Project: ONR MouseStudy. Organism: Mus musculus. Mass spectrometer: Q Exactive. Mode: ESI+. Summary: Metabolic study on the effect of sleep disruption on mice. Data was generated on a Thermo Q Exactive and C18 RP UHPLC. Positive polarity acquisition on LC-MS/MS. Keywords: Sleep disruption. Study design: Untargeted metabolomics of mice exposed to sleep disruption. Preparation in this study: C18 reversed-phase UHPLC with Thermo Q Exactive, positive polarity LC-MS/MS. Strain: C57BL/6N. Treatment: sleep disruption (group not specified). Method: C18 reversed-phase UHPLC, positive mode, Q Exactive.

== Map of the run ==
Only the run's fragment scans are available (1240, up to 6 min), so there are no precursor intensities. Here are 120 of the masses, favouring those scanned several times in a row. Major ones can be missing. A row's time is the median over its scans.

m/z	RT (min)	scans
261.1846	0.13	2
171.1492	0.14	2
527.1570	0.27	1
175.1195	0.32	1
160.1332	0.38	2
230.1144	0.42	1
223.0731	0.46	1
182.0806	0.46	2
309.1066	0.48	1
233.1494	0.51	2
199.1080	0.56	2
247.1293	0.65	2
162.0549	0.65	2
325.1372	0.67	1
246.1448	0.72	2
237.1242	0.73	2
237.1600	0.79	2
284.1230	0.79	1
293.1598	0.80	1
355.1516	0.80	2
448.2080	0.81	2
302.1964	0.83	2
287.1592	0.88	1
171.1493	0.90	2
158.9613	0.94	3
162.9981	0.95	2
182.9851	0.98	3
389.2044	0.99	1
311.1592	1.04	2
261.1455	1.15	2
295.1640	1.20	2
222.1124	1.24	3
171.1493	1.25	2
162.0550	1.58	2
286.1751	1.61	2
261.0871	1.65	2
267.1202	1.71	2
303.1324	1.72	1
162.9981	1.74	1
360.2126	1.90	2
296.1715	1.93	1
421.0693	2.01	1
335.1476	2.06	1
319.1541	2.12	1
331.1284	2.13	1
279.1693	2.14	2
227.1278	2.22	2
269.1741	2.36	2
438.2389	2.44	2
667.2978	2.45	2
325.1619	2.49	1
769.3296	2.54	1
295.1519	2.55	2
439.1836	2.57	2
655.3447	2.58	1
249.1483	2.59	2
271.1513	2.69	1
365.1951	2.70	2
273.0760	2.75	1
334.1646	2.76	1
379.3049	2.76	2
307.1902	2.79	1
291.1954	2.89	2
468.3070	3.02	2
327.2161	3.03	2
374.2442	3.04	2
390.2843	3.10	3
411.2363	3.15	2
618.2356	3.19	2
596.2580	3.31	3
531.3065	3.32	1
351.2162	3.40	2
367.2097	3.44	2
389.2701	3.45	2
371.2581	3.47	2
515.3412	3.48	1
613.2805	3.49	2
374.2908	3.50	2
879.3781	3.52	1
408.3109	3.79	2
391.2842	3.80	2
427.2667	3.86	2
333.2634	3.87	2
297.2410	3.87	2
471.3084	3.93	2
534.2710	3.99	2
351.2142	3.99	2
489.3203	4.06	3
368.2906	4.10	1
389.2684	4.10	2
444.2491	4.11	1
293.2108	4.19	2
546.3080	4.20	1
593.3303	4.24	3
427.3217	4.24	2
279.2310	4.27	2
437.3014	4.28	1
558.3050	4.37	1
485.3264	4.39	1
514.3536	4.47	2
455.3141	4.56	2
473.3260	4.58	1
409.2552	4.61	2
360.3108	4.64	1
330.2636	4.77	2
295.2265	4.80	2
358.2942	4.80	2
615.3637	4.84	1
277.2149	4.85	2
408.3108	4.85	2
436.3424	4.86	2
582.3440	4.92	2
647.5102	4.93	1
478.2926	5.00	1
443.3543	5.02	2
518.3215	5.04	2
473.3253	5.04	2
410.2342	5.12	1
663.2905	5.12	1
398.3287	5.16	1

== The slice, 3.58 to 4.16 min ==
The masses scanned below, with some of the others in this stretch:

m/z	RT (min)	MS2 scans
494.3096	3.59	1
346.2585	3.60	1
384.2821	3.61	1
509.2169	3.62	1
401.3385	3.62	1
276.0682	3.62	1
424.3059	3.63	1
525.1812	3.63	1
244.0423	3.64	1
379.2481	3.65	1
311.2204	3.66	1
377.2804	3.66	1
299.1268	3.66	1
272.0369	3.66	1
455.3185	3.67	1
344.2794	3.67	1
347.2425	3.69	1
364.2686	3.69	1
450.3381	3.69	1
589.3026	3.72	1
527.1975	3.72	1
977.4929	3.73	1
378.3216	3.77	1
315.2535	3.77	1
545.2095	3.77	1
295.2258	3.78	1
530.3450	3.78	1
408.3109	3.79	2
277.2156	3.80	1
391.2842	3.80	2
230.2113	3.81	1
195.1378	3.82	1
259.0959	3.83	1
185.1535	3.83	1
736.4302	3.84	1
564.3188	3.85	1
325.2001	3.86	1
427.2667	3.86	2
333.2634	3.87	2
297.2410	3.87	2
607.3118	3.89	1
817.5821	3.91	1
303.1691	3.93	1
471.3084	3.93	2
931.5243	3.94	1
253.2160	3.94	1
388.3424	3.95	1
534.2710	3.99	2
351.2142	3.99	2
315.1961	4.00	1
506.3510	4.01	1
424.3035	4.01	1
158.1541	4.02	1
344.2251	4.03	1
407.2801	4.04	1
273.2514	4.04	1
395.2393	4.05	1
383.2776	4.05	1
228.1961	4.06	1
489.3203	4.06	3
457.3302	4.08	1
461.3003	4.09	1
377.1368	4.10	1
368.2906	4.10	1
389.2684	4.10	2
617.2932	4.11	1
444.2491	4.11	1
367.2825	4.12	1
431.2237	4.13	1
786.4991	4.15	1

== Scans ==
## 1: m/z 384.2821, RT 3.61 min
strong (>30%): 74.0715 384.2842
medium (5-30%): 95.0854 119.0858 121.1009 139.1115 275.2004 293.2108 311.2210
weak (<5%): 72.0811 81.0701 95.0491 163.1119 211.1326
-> Best ion formula, uncertain: C20H38N3O4+.
Fragment ions: 384.2842 C20H38N3O4+ precursor; 311.2210 C18H31O4+ loss of C2H7N3; 293.2108 C18H29O3+ loss of C2H9N3O; 275.2004 C18H27O2+; 211.1326 C12H19O3+; 163.1119 C11H15O+; 139.1115 C9H15O+; 121.1009 C9H13+; 119.0858 C9H11+; 95.0854 C7H11+; 95.0491 C6H7O+; 81.0701 C6H9+; 72.0811 C4H10N+

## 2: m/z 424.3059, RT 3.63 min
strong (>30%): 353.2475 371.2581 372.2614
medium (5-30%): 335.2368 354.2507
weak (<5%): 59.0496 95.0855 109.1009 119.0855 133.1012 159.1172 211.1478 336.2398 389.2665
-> [M+NH4]+ of C24H38O5; probably 3-Dehydrocholic acid, CC(CCC(=O)O)C1CCC2C3C(O)CC4CC(=O)CCC4(C)C3CC(O)C12C or a near isomer. Likely class: Steroids and steroid derivatives. This scan alone may not settle the call.
Fragment ions: 371.2581 C24H35O3+ loss of 2 H2O + NH3; 353.2475 C24H33O2+; 335.2368 C24H31O+; 159.1172 C12H15+
Chance of each structure for C24H38O5 [M+NH4]+: 3-Dehydrocholic acid, CC(CCC(=O)O)C1CCC2C3C(O)CC4CC(=O)CCC4(C)C3CC(O)C12C (48%); 6alpha,7alpha-Dihydroxy-3-oxo-5beta-cholan-24-oic Acid, CC(CCC(=O)O)C1CCC2C3C(O)C(O)C4CC(=O)CCC4(C)C3CCC12C (5%); 6beta,12alpha-Dihydroxy-3-oxo-5beta-cholan-24-oic Acid, CC(CCC(=O)O)C1CCC2C3CC(O)C4CC(=O)CCC4(C)C3CC(O)C12C (5%); CC(CCC(=O)O)C1CCC2C3CCC4CC(O)CC(=O)C4(C)C3CC(O)C12C (4%); other (38%)

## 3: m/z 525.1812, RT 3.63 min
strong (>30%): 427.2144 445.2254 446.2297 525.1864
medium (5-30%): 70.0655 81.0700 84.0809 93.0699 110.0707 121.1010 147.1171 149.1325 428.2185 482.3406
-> Precursor loses SO3 to 445.2254. Low-mass fragments fit 149.1325 C11H17+, 147.1171 C11H15+, 121.1010 C9H13+, 93.0699 C7H9+, 84.0809 C5H10N+, 81.0700 C6H9+, 70.0655 C4H8N+.

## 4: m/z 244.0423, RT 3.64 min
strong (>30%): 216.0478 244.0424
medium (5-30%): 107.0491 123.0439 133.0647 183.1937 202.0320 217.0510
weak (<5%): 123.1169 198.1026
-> Best ion formula, uncertain: C13H10NO2S+.
Fragment ions: 244.0424 C13H10NO2S+ precursor; 216.0478 C12H10NOS+ loss of CO; 202.0320 C11H8NOS+ loss of C2H2O; 123.0439 C7H7O2+; 107.0491 C7H7O+

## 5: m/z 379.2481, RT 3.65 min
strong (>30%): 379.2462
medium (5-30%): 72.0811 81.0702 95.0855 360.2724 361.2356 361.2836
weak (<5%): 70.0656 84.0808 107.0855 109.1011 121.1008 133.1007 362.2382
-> Low-mass fragments fit 133.1007 C10H13+, 121.1008 C9H13+, 109.1011 C8H13+, 107.0855 C8H11+, 95.0855 C7H11+, 84.0808 C5H10N+, 81.0702 C6H9+, 72.0811 C4H10N+, 70.0656 C4H8N+. Often a marker: 84.0808 (lysine or pipecolate immonium); isomers are possible.

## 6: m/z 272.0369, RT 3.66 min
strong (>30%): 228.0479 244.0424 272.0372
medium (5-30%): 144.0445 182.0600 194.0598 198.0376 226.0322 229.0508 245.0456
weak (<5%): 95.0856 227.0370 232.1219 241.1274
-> Likely formula C14H9NO3S ([M+H]+, ion C14H10NO3S+).
Fragment ions: 272.0372 C14H10NO3S+ precursor; 244.0424 C13H10NO2S+ loss of CO; 228.0479 C13H10NOS+ loss of CO2; 226.0322 C13H8NOS+ loss of CH2O2; 198.0376 C12H8NS+ loss of C2H2O3; 194.0598 C13H8NO+ loss of CH2O2S; 182.0600 C12H8NO+ loss of C2H2O2S; 144.0445 C9H6NO+
Chance of each structure for C14H9NO3S [M+H]+: O=C(O)c1cc(-c2cccs2)nc2ccc(O)cc12 (in silico) (5%); 5-(6-hydroxyquinolin-2-yl)thiophene-2-carboxylic acid, O=C(O)c1ccc(-c2ccc3cc(O)ccc3n2)s1 (5%); other (90%)

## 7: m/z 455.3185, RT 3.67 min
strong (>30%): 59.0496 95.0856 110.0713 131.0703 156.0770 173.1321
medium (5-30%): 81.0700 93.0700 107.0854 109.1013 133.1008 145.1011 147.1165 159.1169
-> Low-mass fragments fit 159.1169 C12H15+, 147.1165 C11H15+, 145.1011 C11H13+, 133.1008 C10H13+, 109.1013 C8H13+, 107.0854 C8H11+, 95.0856 C7H11+, 93.0700 C7H9+, 81.0700 C6H9+, 59.0496 C3H7O+.

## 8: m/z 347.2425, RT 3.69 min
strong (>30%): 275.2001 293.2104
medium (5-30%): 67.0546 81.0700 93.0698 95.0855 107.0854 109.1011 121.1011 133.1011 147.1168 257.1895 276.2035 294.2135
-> Likely formula C18H34O6 ([M+H]+, ion C18H35O6+). Likely class: Fatty Acyls.
Fragment ions: 293.2104 C18H29O3+ loss of 3 H2O; 275.2001 C18H27O2+; 257.1895 C18H25O+; 147.1168 C11H15+; 133.1011 C10H13+; 121.1011 C9H13+; 109.1011 C8H13+; 107.0854 C8H11+; 95.0855 C7H11+; 93.0698 C7H9+; 81.0700 C6H9+; 67.0546 C5H7+

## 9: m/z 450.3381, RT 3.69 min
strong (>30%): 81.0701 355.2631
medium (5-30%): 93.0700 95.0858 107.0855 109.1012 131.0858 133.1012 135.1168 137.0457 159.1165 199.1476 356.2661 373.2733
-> Low-mass fragments fit 159.1165 C12H15+, 135.1168 C10H15+, 133.1012 C10H13+, 131.0858 C10H11+, 109.1012 C8H13+, 107.0855 C8H11+, 95.0858 C7H11+, 93.0700 C7H9+, 81.0701 C6H9+. Formula candidates: C30H44NO2+, score 0.21.

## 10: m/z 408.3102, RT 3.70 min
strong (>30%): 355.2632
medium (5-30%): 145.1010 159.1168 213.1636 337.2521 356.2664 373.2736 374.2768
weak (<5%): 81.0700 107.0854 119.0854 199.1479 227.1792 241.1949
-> [M+NH4]+ of C24H38O4; a weak lead is 7alpha-hydroxy-3-oxo-5beta-cholan-24-oate, CC(CCC(=O)O)C1CCC2C3C(O)CC4CC(=O)CCC4(C)C3CCC12C or something close to it. Likely class: Steroids and steroid derivatives.
Fragment ions: 373.2736 C24H37O3+ loss of H2O + NH3; 355.2632 C24H35O2+ loss of 2 H2O + NH3; 337.2521 C24H33O+; 213.1636 C16H21+; 199.1479 C15H19+; 159.1168 C12H15+; 145.1010 C11H13+; 119.0854 C9H11+; 107.0854 C8H11+; 81.0700 C6H9+

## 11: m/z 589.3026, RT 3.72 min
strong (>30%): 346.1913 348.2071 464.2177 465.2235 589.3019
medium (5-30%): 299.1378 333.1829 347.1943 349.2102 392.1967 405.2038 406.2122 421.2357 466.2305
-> Likely formula C33H40N4O6 ([M+H]+, ion C33H41N4O6+). Likely class: Tetrapyrroles and derivatives.
Fragment ions: 589.3019 C33H41N4O6+ precursor; 466.2305 C26H32N3O5+; 465.2235 C26H31N3O5+•; 464.2177 C26H30N3O5+; 406.2122 C24H28N3O3+; 392.1967 C23H26N3O3+; 348.2071 C22H26N3O+; 346.1913 C22H24N3O+; 299.1378 C17H19N2O3+
Chance of each structure for C33H40N4O6 [M+H]+: CC=C1C(=CC2=NC(=Cc3[nH]c(CC4NC(=O)C(CC)=C4C)c(C)c3CCC(=O)O)C(CCC(=O)O)=C2C)NC(=O)C1C (in silico) (10%); other (90%)

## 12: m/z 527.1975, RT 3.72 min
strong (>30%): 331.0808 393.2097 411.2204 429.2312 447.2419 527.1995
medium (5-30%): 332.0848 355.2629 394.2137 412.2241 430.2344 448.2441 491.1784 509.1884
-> Precursor loses H2O to 509.1884, SO3 to 447.2419. Formula candidates: C23H35N4O6S2+, score 0.09.

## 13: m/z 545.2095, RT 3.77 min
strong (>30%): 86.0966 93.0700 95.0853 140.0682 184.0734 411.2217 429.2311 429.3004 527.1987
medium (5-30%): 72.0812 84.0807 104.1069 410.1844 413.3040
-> Precursor loses H2O to 527.1987. Low-mass fragments fit 104.1069 C5H14NO+, 95.0853 C7H11+, 93.0700 C7H9+, 86.0966 C5H12N+, 84.0807 C5H10N+, 72.0812 C4H10N+. Often a marker: 104.1069 (choline), 84.0807 (lysine or pipecolate immonium); isomers are possible.

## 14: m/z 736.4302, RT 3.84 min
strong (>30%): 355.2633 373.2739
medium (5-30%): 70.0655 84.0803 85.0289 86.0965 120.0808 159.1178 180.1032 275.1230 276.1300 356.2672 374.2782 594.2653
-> Low-mass fragments fit 159.1178 C12H15+, 120.0808 C8H10N+, 86.0965 C5H12N+, 85.0289 C4H5O2+, 84.0803 C5H10N+, 70.0655 C4H8N+.

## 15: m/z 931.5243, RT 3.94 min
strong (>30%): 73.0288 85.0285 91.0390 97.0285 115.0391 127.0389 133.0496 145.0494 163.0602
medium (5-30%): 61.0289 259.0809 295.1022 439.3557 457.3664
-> Likely formula C47H78O18 ([M+H]+, ion C47H79O18+).
Fragment ions: 457.3664 C30H49O3+; 439.3557 C30H47O2+; 295.1022 C11H19O9+; 259.0809 C11H15O7+; 163.0602 C6H11O5+; 145.0494 C6H9O4+; 133.0496 C5H9O4+; 127.0389 C6H7O3+; 115.0391 C5H7O3+; 97.0285 C5H5O2+; 91.0390 C3H7O3+; 85.0285 C4H5O2+; 73.0288 C3H5O2+; 61.0289 C2H5O2+

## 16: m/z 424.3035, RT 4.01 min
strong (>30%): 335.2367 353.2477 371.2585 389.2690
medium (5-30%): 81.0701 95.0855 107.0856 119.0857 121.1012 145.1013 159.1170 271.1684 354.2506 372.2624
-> [M+NH4]+ of C24H38O5; probably CC(CCC(=O)O)C1CCC2C3C(=O)C(O)C4CC(O)CCC4(C)C3CCC12C or a near isomer. Likely class: Steroids and steroid derivatives.
Fragment ions: 389.2690 C24H37O4+ loss of H2O + NH3; 371.2585 C24H35O3+ loss of 2 H2O + NH3; 353.2477 C24H33O2+; 335.2367 C24H31O+; 159.1170 C12H15+; 145.1013 C11H13+; 121.1012 C9H13+; 119.0857 C9H11+; 107.0856 C8H11+; 95.0855 C7H11+; 81.0701 C6H9+
Chance of each structure for C24H38O5 [M+NH4]+: CC(CCC(=O)O)C1CCC2C3C(=O)C(O)C4CC(O)CCC4(C)C3CCC12C (14%); other (86%)

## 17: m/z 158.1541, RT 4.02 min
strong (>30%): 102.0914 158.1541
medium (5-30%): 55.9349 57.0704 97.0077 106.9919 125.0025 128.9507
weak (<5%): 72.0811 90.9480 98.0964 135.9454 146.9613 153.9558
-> Likely formula C9H19NO ([M+H]+, ion C9H20NO+).

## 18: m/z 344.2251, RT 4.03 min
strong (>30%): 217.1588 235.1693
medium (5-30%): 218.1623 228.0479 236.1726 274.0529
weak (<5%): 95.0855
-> Formula candidates: C18H34NO3S+, score 0.23.

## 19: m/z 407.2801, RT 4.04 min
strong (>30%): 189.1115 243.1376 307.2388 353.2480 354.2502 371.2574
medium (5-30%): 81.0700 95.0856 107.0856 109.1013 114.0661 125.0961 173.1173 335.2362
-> Elutes with scan 16, and together they fit one molecule, C24H38O5, as [M+NH4]+ there and [M+H]+ here. Going by this scan only: [M+H]+ of C24H38O5; probably 3-alpha-7-beta-12-keto, CC(CCC(=O)O)C1CCC2C3C(O)CC4CC(O)CCC4(C)C3CC(=O)C12C or a near isomer.
Fragment ions: 371.2574 C24H35O3+ loss of 2 H2O; 353.2480 C24H33O2+ loss of 3 H2O; 335.2362 C24H31O+; 189.1115 C9H17O4+; 173.1173 C9H17O3+; 125.0961 C8H13O+; 109.1013 C8H13+; 107.0856 C8H11+; 95.0856 C7H11+; 81.0700 C6H9+
Chance of each structure for C24H38O5 [M+H]+: 3-alpha-7-beta-12-keto, CC(CCC(=O)O)C1CCC2C3C(O)CC4CC(O)CCC4(C)C3CC(=O)C12C (48%); 3alpha,12beta-Dihydroxy-11-oxo-5beta-cholan-24-oic Acid, CC(CCC(=O)O)C1CCC2C3CCC4CC(O)CCC4(C)C3C(=O)C(O)C12C (13%); 3alpha,9alpha-Dihydroxy-11-oxo-5beta-cholan-24-oic Acid, CC(CCC(=O)O)C1CCC2C3CCC4CC(O)CCC4(C)C3(O)C(=O)CC12C (6%); CC(CCC(=O)O)C1CC(=O)C2C3CCC4CC(O)CCC4(C)C3CC(O)C12C (6%); other (27%)

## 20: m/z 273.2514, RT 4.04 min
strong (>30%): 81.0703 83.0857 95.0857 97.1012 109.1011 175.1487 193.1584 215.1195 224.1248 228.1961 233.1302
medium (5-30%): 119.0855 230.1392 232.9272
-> No annotation.

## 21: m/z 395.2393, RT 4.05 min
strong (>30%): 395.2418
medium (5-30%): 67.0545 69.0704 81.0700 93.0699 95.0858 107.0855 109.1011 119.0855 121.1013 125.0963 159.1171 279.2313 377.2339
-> Likely formula C20H36O6 ([M+Na]+, ion C20H36NaO6+).
Fragment ions: 395.2418 C20H36NaO6+ precursor; 159.1171 C12H15+; 125.0963 C8H13O+; 121.1013 C9H13+; 119.0855 C9H11+; 109.1011 C8H13+; 107.0855 C8H11+; 95.0858 C7H11+; 93.0699 C7H9+; 81.0700 C6H9+; 69.0704 C5H9+; 67.0545 C5H7+

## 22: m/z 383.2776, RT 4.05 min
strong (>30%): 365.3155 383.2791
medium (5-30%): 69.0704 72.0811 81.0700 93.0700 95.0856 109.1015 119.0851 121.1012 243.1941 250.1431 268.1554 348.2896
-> Low-mass fragments fit 121.1012 C9H13+, 119.0851 C9H11+, 109.1015 C8H13+, 95.0856 C7H11+, 93.0700 C7H9+, 81.0700 C6H9+, 72.0811 C4H10N+, 69.0704 C5H9+.

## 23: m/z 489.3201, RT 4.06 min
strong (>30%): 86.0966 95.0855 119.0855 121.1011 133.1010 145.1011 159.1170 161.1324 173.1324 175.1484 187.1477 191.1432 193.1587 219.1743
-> Low-mass fragments fit 173.1324 C13H17+, 161.1324 C12H17+, 159.1170 C12H15+, 145.1011 C11H13+, 133.1010 C10H13+, 121.1011 C9H13+, 119.0855 C9H11+, 95.0855 C7H11+, 86.0966 C5H12N+. Often a marker: 86.0966 (leucine or isoleucine immonium); isomers are possible.

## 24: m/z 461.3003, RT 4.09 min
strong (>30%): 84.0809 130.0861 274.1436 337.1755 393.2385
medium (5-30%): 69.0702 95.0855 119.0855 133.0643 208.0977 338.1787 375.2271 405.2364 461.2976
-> Likely formula C26H40N2O5 ([M+H]+, ion C26H41N2O5+).
Fragment ions: 461.2976 C26H41N2O5+ precursor; 405.2364 C22H33N2O5+ loss of C4H8; 393.2385 C21H33N2O5+ loss of C5H8; 375.2271 C21H31N2O4+ loss of C5H10O; 337.1755 C17H25N2O5+; 274.1436 C16H20NO3+; 208.0977 C11H14NO3+; 133.0643 C9H9O+; 130.0861 C6H12NO2+; 119.0855 C9H11+; 95.0855 C7H11+; 84.0809 C5H10N+; 69.0702 C5H9+

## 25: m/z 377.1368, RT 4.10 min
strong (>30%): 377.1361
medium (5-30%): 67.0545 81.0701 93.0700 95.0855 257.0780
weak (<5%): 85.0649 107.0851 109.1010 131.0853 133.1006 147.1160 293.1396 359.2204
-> Likely formula C21H22O5 ([M+Na]+, ion C21H22NaO5+). This scan alone may not settle the call.
Fragment ions: 377.1361 C21H22NaO5+ precursor; 257.0780 C13H14NaO4+; 147.1160 C11H15+; 133.1006 C10H13+; 131.0853 C10H11+; 109.1010 C8H13+; 107.0851 C8H11+; 95.0855 C7H11+; 93.0700 C7H9+; 85.0649 C5H9O+; 81.0701 C6H9+; 67.0545 C5H7+

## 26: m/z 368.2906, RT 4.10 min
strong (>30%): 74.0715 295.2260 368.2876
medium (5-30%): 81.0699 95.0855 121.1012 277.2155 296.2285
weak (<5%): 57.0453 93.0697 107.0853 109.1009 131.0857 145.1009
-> Low-mass fragments fit 121.1012 C9H13+, 95.0855 C7H11+, 81.0699 C6H9+, 74.0715 C2H8N3+. Formula candidates: C20H38N3O3+, score 0.34.

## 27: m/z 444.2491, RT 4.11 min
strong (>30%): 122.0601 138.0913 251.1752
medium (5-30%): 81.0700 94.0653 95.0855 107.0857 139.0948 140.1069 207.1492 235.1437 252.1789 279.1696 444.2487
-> Low-mass fragments fit 107.0857 C8H11+, 95.0855 C7H11+, 94.0653 C6H8N+, 81.0700 C6H9+. Formula candidates: C24H34N3O5+, score 0.30.

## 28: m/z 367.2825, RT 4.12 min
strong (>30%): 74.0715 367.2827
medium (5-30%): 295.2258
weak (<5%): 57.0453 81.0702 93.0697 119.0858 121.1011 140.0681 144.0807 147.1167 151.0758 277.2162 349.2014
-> Best ion formula, uncertain: C22H39O4+. This spectrum alone may not be enough to confirm it.
Fragment ions: 367.2827 C22H39O4+ precursor; 295.2258 C18H31O3+ loss of C4H8O; 277.2162 C18H29O2+ loss of C4H10O2; 151.0758 C9H11O2+; 147.1167 C11H15+; 121.1011 C9H13+; 119.0858 C9H11+; 93.0697 C7H9+; 81.0702 C6H9+

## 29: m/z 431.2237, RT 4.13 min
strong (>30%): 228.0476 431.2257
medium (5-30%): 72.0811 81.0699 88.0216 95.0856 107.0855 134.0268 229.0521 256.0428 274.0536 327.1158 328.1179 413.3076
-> Low-mass fragments fit 107.0855 C8H11+, 95.0856 C7H11+, 81.0699 C6H9+, 72.0811 C4H10N+.

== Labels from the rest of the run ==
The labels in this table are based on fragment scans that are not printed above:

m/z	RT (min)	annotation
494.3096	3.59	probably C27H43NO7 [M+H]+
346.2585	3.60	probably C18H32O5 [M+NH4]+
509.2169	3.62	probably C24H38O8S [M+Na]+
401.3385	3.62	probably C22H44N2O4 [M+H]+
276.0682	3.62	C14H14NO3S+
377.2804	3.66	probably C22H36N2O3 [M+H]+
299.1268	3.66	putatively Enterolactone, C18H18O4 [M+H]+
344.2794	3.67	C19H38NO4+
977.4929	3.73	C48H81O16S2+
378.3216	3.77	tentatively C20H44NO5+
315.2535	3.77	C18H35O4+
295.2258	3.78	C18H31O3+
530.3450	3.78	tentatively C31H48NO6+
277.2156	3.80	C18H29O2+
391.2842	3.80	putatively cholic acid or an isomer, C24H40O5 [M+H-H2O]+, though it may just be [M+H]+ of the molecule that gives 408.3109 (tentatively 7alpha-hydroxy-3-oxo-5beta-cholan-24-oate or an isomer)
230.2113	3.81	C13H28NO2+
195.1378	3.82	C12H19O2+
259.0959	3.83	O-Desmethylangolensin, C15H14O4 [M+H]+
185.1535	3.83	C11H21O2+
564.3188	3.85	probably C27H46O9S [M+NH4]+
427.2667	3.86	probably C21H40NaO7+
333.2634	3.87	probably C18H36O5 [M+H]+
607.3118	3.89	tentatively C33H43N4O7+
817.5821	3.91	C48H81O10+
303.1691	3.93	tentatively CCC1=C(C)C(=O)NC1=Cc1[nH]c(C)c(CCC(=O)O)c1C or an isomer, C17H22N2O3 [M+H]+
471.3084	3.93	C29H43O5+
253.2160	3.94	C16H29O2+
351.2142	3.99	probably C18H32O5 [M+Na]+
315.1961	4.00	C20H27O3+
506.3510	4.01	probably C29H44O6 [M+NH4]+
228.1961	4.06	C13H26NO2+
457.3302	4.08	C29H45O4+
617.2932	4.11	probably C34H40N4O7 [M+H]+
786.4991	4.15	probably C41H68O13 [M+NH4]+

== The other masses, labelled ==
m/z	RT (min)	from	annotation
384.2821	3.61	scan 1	tentatively C20H38N3O4+
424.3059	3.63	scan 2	likely 3-Dehydrocholic acid or an isomer, C24H38O5 [M+NH4]+
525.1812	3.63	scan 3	unknown
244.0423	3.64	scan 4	tentatively C13H10NO2S+
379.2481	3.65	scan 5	unknown
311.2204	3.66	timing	probably [M+H-2H2O]+ of the molecule that gives 347.2425 (C18H34O6)
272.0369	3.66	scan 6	probably C14H9NO3S [M+H]+
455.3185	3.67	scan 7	unknown
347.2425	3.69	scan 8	probably C18H34O6 [M+H]+
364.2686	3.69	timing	probably [M+NH4]+ of the molecule that gives 347.2425 (C18H34O6)
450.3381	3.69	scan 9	unknown
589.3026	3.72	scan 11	probably C33H40N4O6 [M+H]+
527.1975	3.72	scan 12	unknown
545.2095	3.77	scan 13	unknown
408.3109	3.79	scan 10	tentatively 7alpha-hydroxy-3-oxo-5beta-cholan-24-oate or an isomer, C24H38O4 [M+NH4]+
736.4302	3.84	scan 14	unknown
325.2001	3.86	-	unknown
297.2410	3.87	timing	probably [M+H-2H2O]+ of the molecule that gives 333.2634 (C18H36O5)
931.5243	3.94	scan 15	probably C47H78O18 [M+H]+
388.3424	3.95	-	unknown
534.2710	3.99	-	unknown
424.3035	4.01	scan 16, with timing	likely CC(CCC(=O)O)C1CCC2C3C(=O)C(O)C4CC(O)CCC4(C)C3CCC12C or an isomer, C24H38O5 [M+NH4]+, though it may just be [M+NH4]+ of the molecule that gives 407.2801 (likely 3-alpha-7-beta-12-keto or an isomer)
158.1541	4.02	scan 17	probably C9H19NO [M+H]+
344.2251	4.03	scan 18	unknown
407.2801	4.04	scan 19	likely 3-alpha-7-beta-12-keto or an isomer, C24H38O5 [M+H]+
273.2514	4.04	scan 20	unknown
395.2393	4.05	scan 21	probably C20H36O6 [M+Na]+
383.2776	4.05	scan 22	unknown
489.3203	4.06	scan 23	unknown
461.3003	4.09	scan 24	probably C26H40N2O5 [M+H]+
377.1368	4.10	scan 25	probably C21H22O5 [M+Na]+
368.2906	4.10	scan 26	unknown
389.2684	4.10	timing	probably [M+H-H2O]+ of the molecule that gives 407.2801 (likely 3-alpha-7-beta-12-keto or an isomer)
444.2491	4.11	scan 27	unknown
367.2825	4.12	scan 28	tentatively C22H39O4+
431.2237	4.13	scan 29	unknown

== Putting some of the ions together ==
- At 3.69 min, 3 masses probably come from one molecule, C18H34O6: 347.2425 [M+H]+, 364.2686 [M+NH4]+ and 311.2204 [M+H-2H2O]+.
- At 3.87 min, 2 masses probably come from one molecule, C18H36O5: 333.2634 [M+H]+ and 297.2410 [M+H-2H2O]+.
- At 4.04 min, 2 masses probably come from one molecule, likely 3-alpha-7-beta-12-keto or an isomer (C24H38O5): 407.2801 [M+H]+ and 389.2684 [M+H-H2O]+.